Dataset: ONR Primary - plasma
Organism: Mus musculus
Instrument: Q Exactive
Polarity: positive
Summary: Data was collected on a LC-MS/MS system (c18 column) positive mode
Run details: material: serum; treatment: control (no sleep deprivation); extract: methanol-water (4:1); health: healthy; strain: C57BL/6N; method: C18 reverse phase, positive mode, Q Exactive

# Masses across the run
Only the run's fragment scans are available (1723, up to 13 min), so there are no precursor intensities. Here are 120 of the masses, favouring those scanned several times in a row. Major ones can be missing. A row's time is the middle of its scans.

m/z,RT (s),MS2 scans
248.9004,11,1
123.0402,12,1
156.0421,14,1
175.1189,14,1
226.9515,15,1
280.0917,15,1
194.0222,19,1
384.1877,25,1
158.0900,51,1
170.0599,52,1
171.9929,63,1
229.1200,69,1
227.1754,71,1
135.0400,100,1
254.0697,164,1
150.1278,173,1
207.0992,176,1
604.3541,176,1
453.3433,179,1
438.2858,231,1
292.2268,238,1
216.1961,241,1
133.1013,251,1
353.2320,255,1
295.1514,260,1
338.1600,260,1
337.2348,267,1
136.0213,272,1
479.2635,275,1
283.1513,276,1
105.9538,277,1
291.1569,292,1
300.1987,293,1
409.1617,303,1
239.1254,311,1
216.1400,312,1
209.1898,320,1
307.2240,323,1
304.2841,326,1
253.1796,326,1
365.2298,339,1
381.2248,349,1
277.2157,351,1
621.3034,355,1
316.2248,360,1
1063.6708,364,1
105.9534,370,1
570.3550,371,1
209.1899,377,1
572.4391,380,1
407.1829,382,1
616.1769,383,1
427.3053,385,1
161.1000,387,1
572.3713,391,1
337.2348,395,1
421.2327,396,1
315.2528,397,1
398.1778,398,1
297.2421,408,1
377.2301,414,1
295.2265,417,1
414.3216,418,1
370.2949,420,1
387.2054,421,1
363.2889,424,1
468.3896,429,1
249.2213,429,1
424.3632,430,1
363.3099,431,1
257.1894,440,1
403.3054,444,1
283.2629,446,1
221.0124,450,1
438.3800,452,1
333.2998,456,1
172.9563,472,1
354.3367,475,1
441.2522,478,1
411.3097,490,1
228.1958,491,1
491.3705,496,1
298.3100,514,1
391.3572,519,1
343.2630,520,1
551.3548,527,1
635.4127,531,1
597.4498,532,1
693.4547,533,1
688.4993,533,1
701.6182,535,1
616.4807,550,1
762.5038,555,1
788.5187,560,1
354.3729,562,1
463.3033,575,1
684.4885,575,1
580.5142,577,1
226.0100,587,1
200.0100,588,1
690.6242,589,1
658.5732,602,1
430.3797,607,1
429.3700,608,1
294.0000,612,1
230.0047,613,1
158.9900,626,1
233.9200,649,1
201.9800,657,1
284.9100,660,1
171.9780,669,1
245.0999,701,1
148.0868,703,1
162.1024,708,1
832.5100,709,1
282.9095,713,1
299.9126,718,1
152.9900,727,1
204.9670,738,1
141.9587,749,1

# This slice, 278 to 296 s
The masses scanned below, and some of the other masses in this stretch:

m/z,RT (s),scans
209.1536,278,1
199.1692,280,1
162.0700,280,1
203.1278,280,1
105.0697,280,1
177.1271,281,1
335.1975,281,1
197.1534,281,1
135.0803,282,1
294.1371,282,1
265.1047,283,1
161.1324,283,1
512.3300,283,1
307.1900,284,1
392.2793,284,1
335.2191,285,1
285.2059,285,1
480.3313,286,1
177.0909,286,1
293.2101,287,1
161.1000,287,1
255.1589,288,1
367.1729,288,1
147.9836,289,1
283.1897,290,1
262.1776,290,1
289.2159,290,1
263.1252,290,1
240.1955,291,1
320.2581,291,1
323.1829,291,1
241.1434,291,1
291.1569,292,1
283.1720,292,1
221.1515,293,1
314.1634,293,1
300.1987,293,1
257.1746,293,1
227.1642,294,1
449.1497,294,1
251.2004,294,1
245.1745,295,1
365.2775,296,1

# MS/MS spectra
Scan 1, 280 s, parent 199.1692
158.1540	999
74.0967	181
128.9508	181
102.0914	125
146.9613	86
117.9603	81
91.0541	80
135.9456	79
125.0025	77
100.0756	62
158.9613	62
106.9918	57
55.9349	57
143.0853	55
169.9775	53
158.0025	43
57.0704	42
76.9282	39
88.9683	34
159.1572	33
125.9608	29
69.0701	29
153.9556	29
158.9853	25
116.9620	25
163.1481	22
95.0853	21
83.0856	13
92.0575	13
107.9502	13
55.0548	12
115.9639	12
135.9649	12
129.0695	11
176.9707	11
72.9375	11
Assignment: Likely formula C12H22O2 ([M+H]+, ion C12H23O2+). Much of the strong signal is not assigned to this ion.

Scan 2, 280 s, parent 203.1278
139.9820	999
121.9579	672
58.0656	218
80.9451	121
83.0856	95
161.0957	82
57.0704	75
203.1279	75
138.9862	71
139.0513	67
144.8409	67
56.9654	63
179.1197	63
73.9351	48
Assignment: Best ion formula, uncertain: C10H19O4+. This spectrum alone may not be enough to confirm it. Much of the strong signal is not assigned to this ion.

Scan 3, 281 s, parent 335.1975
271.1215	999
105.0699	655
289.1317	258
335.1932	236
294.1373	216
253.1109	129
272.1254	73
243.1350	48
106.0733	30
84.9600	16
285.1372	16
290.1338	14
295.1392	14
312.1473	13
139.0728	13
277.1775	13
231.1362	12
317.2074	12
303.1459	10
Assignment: The ion is C19H23N6+. This scan alone may not settle the call.

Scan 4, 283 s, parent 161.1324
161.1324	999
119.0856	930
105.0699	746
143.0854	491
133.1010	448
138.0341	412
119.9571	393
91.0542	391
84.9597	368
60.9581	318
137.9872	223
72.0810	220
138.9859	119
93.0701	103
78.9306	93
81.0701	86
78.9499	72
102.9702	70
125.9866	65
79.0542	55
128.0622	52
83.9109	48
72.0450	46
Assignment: The ion is C12H17+.

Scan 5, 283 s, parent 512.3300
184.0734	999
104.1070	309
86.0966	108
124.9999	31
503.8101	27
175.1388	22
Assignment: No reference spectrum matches. No formula scored well. Low-mass fragments fit 104.1070 C5H14NO+, 86.0966 C5H12N+.

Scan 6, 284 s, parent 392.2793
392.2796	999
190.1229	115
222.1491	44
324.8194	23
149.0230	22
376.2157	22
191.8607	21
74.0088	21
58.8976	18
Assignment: Best ion formula, uncertain: C23H38NO4+. This scan alone may not settle the call. (p = 0.70)

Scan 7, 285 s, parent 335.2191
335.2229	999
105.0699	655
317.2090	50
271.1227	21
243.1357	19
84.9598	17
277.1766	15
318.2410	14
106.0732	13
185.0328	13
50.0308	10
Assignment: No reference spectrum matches. Ranked ion formulas (unconfirmed): C18H32NaO4+ 0.15. Low-mass fragments fit 105.0699 C8H9+.

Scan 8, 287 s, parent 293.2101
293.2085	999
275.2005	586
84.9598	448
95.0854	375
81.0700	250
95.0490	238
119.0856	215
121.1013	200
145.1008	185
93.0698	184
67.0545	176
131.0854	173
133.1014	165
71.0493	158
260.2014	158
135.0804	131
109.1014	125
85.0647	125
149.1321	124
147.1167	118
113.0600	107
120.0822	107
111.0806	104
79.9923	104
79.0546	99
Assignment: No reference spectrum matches. No formula scored well. Precursor loses H2O to 275.2005. Low-mass fragments fit 121.1013 C9H13+, 119.0856 C9H11+, 95.0854 C7H11+, 95.0490 C6H7O+, 81.0700 C6H9+.

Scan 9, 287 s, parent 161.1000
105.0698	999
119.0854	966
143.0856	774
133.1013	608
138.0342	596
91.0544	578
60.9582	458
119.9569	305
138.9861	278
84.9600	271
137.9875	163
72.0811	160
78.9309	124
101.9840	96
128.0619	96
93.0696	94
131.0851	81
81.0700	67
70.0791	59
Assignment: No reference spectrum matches. No formula scored well.

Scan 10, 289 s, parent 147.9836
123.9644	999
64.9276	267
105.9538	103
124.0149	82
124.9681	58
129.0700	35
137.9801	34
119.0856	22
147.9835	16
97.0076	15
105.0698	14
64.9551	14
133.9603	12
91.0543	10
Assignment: Reads as inorganic or metal-containing ion. (p = 0.80)

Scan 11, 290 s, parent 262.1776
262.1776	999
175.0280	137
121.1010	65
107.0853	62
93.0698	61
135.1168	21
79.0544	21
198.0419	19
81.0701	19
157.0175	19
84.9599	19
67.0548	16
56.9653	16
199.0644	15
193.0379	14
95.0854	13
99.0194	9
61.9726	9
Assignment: The ion is C14H25NNaO2+. Another ion of the same compound would help confirm this. (p = 0.97)

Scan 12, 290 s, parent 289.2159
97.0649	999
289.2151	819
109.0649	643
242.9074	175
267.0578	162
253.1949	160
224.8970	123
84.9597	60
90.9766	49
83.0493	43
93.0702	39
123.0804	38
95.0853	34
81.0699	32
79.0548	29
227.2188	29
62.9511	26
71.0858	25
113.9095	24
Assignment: Tentatively Testosterone, CC12CCC(=O)C=C1CCC1C2CCC2(C)C(O)CCC12 (C19H28O2, [M+H]+). (p = 0.61). Likely class: Steroids and steroid derivatives.
Ranked candidates for C19H28O2 [M+H]+: Testosterone, CC12CCC(=O)C=C1CCC1C2CCC2(C)C(O)CCC12, p=0.61; CC1CC2C(CCC3=CC(=O)CCC32C)C2CCC(O)C12, p=0.04; not listed, p=0.35

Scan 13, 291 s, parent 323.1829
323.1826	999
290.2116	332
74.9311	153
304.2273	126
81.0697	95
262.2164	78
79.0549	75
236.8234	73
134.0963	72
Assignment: Best ion formula, uncertain: C16H28NaO5+. Another ion of the same compound would help confirm this.

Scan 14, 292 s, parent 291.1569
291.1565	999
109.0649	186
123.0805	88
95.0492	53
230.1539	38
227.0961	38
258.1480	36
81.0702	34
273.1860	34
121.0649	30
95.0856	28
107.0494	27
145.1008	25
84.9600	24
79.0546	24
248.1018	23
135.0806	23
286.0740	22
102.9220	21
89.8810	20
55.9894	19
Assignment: Best ion formula, uncertain: C15H24NaO4+. This scan alone may not settle the call. (p = 0.77)

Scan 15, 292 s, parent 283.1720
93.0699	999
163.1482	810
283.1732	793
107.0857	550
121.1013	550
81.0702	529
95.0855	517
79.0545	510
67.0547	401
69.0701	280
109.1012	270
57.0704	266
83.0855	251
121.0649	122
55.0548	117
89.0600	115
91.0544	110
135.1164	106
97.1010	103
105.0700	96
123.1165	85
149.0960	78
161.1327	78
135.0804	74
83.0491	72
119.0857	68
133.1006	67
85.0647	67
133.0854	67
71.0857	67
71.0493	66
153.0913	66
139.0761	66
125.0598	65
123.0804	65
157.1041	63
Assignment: Best ion formula, uncertain: C16H27O2S+. Another ion of the same compound would help confirm this. (p = 0.80)

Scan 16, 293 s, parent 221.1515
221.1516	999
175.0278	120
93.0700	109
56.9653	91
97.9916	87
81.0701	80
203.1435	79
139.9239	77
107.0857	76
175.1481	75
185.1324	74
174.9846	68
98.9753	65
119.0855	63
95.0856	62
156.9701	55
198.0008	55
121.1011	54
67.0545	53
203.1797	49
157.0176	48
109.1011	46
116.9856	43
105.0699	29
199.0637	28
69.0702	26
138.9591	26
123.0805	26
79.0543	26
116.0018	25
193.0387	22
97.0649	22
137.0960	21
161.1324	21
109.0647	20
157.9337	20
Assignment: The ion is C12H22NaO2+. Another ion of the same compound would help confirm this.

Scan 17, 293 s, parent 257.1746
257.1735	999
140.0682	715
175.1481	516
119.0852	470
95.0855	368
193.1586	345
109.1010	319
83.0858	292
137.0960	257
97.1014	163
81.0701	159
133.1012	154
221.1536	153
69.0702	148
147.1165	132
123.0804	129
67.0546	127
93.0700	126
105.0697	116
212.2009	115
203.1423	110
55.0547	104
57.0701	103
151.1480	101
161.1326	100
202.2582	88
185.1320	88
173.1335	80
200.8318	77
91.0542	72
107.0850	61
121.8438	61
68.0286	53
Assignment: Likely formula C14H24O4 ([M+H]+, ion C14H25O4+). (p = 0.73)

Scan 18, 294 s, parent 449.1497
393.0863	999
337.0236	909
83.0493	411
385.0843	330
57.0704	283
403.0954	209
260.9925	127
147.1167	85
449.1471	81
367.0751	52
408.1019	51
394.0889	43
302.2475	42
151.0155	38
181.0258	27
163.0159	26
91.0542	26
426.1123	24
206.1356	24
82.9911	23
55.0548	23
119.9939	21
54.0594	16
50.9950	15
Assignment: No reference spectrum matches. No formula scored well. Precursor loses C4H8 to 393.0863. Low-mass fragments fit 147.1167 C11H15+, 83.0493 C5H7O+, 57.0704 C4H9+.

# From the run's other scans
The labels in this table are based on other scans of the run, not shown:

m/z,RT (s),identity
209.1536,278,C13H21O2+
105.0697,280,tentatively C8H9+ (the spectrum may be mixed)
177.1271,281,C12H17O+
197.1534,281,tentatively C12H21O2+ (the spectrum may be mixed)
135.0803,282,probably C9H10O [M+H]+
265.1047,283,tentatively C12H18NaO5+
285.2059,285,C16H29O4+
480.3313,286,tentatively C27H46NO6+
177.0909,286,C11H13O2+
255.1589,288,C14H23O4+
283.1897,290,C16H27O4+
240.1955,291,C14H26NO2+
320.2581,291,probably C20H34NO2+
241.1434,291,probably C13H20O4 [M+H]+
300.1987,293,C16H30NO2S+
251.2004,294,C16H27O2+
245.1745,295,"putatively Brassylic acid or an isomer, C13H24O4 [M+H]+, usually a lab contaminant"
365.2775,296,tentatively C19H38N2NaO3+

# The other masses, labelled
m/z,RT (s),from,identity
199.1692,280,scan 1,probably C12H22O2 [M+H]+ (the spectrum may be mixed)
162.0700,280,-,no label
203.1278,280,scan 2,tentatively C10H19O4+ (the spectrum may be mixed)
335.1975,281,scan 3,probably C19H23N6+
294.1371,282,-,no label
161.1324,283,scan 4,probably C12H17+
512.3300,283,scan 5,no label
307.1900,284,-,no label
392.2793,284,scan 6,tentatively C23H38NO4+
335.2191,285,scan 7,no label
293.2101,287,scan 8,no label
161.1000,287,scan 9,no label
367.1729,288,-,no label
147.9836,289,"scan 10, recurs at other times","probably an inorganic or metal-containing ion (perhaps background, or a peak's tail)"
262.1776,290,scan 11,probably C14H25NNaO2+
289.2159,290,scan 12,"tentatively Testosterone, C19H28O2 [M+H]+"
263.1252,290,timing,probably [M+Na]+ of the molecule that gives 241.1434 (C13H20O4)
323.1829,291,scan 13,tentatively C16H28NaO5+
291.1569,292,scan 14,tentatively C15H24NaO4+
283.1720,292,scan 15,tentatively C16H27O2S+
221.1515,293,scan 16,probably C12H22NaO2+
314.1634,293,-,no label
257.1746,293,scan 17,probably C14H24O4 [M+H]+
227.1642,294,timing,"probably [M+H-H2O]+ of the molecule that gives 245.1745 (putatively Brassylic acid or an isomer), usually a lab contaminant"
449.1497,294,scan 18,no label

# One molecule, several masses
- At 291 s, 2 masses probably come from one molecule, C13H20O4: 241.1434 [M+H]+ and 263.1252 [M+Na]+.
- At 295 s, 2 masses probably come from one molecule, putatively Brassylic acid or an isomer (C13H24O4), usually a lab contaminant: 245.1745 [M+H]+ and 227.1642 [M+H-H2O]+.